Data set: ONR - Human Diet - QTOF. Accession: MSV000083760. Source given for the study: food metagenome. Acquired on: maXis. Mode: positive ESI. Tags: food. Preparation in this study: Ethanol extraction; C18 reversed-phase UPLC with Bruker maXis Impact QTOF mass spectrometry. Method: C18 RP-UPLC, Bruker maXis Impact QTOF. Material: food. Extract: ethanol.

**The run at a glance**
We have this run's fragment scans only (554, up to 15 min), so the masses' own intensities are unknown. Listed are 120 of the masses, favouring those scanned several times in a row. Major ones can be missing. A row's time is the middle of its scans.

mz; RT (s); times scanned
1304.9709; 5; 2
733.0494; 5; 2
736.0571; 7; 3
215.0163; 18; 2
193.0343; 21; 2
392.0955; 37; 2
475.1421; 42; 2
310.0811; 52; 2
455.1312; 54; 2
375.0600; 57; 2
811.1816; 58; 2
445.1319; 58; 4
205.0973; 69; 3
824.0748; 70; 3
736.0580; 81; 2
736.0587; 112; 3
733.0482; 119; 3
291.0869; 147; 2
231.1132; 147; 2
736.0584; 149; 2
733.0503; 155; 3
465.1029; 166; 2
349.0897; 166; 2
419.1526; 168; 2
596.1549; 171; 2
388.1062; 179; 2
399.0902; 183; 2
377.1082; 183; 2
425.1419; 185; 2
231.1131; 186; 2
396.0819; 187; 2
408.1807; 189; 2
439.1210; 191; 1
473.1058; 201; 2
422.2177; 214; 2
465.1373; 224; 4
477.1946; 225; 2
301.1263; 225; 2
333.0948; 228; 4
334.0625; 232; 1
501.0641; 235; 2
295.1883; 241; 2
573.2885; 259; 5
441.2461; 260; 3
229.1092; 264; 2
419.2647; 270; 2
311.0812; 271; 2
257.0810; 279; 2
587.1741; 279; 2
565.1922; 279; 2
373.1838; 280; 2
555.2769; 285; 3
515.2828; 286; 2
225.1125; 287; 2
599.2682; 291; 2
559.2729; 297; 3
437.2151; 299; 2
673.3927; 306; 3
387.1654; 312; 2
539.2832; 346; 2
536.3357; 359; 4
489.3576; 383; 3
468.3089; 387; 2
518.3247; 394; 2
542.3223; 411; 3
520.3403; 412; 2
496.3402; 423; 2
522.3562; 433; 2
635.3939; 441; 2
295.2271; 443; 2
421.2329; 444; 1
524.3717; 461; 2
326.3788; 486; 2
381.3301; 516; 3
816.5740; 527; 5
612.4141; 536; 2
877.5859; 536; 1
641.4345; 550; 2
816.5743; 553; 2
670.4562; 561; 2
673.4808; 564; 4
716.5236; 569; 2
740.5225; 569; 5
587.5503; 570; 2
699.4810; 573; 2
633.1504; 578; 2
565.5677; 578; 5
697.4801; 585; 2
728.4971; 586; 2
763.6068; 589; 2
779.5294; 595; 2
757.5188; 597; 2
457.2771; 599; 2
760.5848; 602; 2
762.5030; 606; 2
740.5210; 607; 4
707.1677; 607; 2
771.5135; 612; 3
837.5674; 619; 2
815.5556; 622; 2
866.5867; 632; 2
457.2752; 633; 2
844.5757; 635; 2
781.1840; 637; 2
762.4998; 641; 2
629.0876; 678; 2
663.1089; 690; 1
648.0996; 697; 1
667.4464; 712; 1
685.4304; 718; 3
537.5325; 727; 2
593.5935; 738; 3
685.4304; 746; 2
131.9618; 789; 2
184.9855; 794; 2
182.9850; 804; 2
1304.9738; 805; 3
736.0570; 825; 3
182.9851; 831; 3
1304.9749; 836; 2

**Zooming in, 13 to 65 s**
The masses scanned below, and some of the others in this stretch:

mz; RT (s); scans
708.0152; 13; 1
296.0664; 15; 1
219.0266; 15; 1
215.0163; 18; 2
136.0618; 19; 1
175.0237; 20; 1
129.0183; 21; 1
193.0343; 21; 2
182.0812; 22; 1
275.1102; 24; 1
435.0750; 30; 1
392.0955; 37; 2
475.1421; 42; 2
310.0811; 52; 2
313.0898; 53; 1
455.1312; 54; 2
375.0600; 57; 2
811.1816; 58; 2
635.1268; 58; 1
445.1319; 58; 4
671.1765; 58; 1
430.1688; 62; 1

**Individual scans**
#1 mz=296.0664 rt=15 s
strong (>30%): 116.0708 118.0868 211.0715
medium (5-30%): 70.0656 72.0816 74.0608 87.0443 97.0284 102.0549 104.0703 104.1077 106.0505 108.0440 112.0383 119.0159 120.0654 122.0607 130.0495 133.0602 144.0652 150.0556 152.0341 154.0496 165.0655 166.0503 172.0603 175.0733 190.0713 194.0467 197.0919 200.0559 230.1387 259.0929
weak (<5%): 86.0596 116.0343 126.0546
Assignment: Fragments with one fitting formula: 144.0652 C6H10NO3+, 122.0607 C7H8NO+, 118.0868 C5H12NO2+, 116.0708 C5H10NO2+, 106.0505 C3H8NO3+, 104.1077 C5H14NO+, 104.0703 C4H10NO2+, 102.0549 C4H8NO2+, 97.0284 C5H5O2+, 87.0443 C4H7O2+, 70.0656 C4H8N+. No formula scored well. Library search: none.

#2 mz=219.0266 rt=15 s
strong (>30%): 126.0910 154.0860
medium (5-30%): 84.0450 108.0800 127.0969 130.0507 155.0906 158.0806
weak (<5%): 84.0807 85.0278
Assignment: Best ion formula, uncertain: C9H8NaO5+. This ion alone may not settle the call. Some main peaks are unassigned, so the spectrum may be mixed.

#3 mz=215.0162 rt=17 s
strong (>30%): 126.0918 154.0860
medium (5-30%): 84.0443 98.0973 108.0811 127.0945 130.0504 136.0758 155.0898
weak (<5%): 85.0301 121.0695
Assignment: The ion is C6H8NaO7+. This ion alone may not settle the call. Some main peaks are unassigned, so the spectrum may be mixed.

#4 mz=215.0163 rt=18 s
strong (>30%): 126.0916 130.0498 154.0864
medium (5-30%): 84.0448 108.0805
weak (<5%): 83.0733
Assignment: The ion is C6H8NaO7+. This ion alone may not settle the call. Some main peaks are unassigned, so the spectrum may be mixed.

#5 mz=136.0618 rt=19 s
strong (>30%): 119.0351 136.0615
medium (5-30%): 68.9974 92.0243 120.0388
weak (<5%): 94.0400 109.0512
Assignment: Neutral formula C5H5N5 ([M+H]+); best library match Adenine, SMILES Nc1ncnc2[nH]cnc12. Belongs to Organoheterocyclic compounds > Imidazopyrimidines.
Peak formulas, by exact mass: 92.0243: C4H2N3+ (loss of CH4N2); 94.0400: C4H4N3+ (loss of CH2N2); 109.0512: C4H5N4+ (loss of HCN); 119.0351: C5H3N4+ (loss of NH3); 136.0615: C5H6N5+ (precursor)

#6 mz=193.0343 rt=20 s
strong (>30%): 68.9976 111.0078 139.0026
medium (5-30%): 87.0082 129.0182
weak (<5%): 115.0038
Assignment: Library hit: Citric acid; C6H8O7; [M+H]+; O=C(O)CC(O)(CC(=O)O)C(=O)O. Class: Carboxylic acids and derivatives.
Peak formulas, by exact mass: 68.9976: C3HO2+; 87.0082: C3H3O3+; 111.0078: C5H3O3+; 129.0182: C5H5O4+ (loss of CH2O2 + H2O)

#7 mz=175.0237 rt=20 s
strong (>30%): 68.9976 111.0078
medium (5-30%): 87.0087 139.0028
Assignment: Appears at about the same time as scan 6, and together they fit one molecule, C6H8O7, as [M+H]+ there and [M+H-H2O]+ here. So this ion is probably C6H7O6+.
Peak formulas, by exact mass: 68.9976: C3HO2+; 87.0087: C3H3O3+ (loss of C3H4O3); 111.0078: C5H3O3+ (loss of CH2O2 + H2O)

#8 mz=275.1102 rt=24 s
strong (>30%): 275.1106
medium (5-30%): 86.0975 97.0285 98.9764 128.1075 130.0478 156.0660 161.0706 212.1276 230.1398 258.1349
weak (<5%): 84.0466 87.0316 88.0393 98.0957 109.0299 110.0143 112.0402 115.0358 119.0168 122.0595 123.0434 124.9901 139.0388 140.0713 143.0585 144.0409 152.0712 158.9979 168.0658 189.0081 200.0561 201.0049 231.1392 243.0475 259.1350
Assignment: Fragments with one fitting formula: 168.0658 C8H10NO3+, 156.0660 C7H10NO3+, 152.0712 C8H10NO2+, 140.0713 C7H10NO2+, 128.1075 C7H14NO+, 97.0285 C5H5O2+, 88.0393 C3H6NO2+. No formula scored well. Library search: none.

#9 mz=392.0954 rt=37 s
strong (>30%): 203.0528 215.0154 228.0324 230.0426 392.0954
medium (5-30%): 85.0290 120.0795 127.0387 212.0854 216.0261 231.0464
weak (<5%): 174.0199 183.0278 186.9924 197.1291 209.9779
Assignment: Neutral losses: C6H10O5 to 230.0426. Fragments with one fitting formula: 85.0290 C4H5O2+. No formula scored well. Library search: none.

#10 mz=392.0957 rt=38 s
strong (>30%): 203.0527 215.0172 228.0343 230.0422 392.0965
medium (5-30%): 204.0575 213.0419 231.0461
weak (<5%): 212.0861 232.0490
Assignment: Likely formula C16H19NO9 ([M+Na]+, ion C16H19NNaO9+).
Peak formulas, by exact mass: 203.0527: C6H12NaO6+; 215.0172: C6H8NaO7+; 230.0422: C10H9NNaO4+; 392.0965: C16H19NNaO9+ (precursor)
Ranked candidates for C16H19NO9 [M+Na]+: O=C(O)CC1(OC2OC(CO)C(O)C(O)C2O)C(=O)Nc2ccccc21 0.15; not listed 0.85

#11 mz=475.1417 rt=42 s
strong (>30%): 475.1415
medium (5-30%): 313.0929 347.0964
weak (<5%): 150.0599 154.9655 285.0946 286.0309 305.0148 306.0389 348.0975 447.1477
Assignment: Likely formula C18H28O13 ([M+Na]+, ion C18H28NaO13+). Likely class: Organooxygen compounds.
Peak formulas, by exact mass: 285.0946: C11H18NaO7+; 286.0309: C9H11NaO9+•; 305.0148: C10H9O11+; 313.0929: C14H17O8+; 347.0964: C12H20NaO10+; 447.1477: C17H28NaO12+ (loss of CO); 475.1415: C18H28NaO13+ (precursor)
Ranked candidates for C18H28O13 [M+Na]+: CC1=C(OC2OC(CO)C(OC3OC(CO)C(O)C(O)C3O)C(O)C2O)C(=O)C(C)O1 0.12; not listed 0.88

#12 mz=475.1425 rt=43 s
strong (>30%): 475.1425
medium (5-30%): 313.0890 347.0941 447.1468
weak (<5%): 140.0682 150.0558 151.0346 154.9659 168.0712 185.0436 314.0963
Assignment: Likely formula C18H28O13 ([M+Na]+, ion C18H28NaO13+). Likely class: Organooxygen compounds.
Peak formulas, by exact mass: 313.0890: C12H18NaO8+; 347.0941: C12H20NaO10+; 447.1468: C17H28NaO12+ (loss of CO); 475.1425: C18H28NaO13+ (precursor)
Ranked candidates for C18H28O13 [M+Na]+: CC1=C(OC2OC(CO)C(OC3OC(CO)C(O)C(O)C3O)C(O)C2O)C(=O)C(C)O1 0.12; not listed 0.88

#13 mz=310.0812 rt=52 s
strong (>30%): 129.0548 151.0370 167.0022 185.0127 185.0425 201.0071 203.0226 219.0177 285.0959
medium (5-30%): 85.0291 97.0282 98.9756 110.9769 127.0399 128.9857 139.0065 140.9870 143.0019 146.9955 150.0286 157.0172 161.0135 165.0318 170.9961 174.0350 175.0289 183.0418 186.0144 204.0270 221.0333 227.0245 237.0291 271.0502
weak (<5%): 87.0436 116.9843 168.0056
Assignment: Neutral losses: C3H9NO2 to 219.0177. Fragments with one fitting formula: 129.0548 C6H9O3+, 97.0282 C5H5O2+. No formula scored well. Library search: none.

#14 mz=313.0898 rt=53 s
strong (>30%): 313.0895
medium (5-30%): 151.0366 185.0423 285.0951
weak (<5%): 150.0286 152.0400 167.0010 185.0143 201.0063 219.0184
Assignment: Likely formula C12H18O8 ([M+Na]+, ion C12H18NaO8+). Likely class: Organooxygen compounds.
Peak formulas, by exact mass: 151.0366: C6H8NaO3+; 185.0423: C6H10NaO5+; 285.0951: C11H18NaO7+ (loss of CO); 313.0895: C12H18NaO8+ (precursor)
Ranked candidates for C12H18O8 [M+Na]+: 2,5-dimethyl-4-hydroxy-3(2H)-furanone beta-glucopyranoside, CC1=C(OC2OC(CO)C(O)C(O)C2O)C(=O)C(C)O1 0.46; CC1=C(OC2OC(CO)C(O)C(O)C2O)OC(C)C1=O 0.04; not listed 0.50

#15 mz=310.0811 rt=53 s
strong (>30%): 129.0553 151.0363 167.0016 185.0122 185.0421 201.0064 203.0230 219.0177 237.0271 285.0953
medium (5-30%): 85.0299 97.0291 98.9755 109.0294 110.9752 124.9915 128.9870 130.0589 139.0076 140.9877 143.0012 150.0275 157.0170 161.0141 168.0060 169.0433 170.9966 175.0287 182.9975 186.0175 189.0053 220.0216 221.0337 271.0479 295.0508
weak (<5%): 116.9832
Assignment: Neutral losses: C3H9NO2 to 219.0177. Fragments with one fitting formula: 129.0553 C6H9O3+, 97.0291 C5H5O2+. No formula scored well. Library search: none.

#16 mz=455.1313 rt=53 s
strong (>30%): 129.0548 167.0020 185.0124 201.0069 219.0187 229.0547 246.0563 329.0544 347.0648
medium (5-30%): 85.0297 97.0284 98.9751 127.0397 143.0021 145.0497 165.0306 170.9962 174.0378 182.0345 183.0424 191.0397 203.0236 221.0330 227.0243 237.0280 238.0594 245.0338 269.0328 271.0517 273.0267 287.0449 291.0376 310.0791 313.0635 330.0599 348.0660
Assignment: Fragments with one fitting formula: 145.0497 C6H9O4+, 129.0548 C6H9O3+, 127.0397 C6H7O3+, 97.0284 C5H5O2+. No formula scored well. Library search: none.

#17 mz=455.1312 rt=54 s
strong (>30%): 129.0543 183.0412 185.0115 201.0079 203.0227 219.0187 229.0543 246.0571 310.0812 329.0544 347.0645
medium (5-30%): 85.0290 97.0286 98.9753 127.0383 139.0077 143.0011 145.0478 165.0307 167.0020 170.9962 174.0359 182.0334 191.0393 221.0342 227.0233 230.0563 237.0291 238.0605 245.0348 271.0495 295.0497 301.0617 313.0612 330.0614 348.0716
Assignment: Fragments with one fitting formula: 97.0286 C5H5O2+, 85.0290 C4H5O2+. No formula scored well. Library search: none.

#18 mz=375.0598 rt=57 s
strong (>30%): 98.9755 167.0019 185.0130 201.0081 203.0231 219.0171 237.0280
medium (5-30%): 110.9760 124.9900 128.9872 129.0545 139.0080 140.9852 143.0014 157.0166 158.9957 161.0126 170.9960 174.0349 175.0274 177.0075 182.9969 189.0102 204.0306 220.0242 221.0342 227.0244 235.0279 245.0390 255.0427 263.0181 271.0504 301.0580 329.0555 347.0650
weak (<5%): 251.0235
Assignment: Neutral losses: CO to 347.0650, CH2O2 to 329.0555. Fragments with one fitting formula: 129.0545 C6H9O3+. No formula scored well. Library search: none.

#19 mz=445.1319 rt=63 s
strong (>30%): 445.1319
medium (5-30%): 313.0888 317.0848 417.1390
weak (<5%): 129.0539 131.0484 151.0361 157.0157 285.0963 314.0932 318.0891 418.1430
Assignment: Likely formula C17H26O12 ([M+Na]+, ion C17H26NaO12+). Likely class: Organooxygen compounds.
Peak formulas, by exact mass: 129.0539: C6H9O3+; 131.0484: C9H7O+; 151.0361: C6H8NaO3+; 313.0888: C12H18NaO8+; 317.0848: C11H18NaO9+; 445.1319: C17H26NaO12+ (precursor)
Ranked candidates for C17H26O12 [M+Na]+: CC1=C(OC2OC(COC3OCC(O)C(O)C3O)C(O)C(O)C2O)C(=O)C(C)O1 (in silico) 0.21; not listed 0.79

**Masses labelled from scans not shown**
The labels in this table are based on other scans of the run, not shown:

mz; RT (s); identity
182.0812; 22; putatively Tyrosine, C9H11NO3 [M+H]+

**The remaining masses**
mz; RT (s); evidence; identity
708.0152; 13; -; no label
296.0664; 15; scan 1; no label
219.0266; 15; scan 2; tentatively C9H8NaO5+ (the spectrum may be mixed)
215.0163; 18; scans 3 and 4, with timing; probably [M+Na]+ of the molecule that gives 193.0343 (putatively Citric acid)
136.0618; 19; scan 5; putatively Adenine, C5H5N5 [M+H]+
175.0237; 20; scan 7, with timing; probably [M+H-H2O]+ of the molecule that gives 193.0343 (putatively Citric acid)
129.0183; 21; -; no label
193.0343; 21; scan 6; putatively Citric acid, C6H8O7 [M+H]+
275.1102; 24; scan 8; no label
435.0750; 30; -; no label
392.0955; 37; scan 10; probably C16H19NO9 [M+Na]+
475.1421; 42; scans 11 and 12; probably C18H28O13 [M+Na]+
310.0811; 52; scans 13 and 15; no label
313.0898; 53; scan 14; probably C12H18O8 [M+Na]+
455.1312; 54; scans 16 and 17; no label
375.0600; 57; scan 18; no label
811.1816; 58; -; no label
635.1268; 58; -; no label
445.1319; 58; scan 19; probably C17H26O12 [M+Na]+
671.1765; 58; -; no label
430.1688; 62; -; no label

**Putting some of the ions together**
- At 21 s, 3 masses probably come from one molecule, putatively Citric acid (C6H8O7): 193.0343 [M+H]+, 215.0163 [M+Na]+ and 175.0237 [M+H-H2O]+.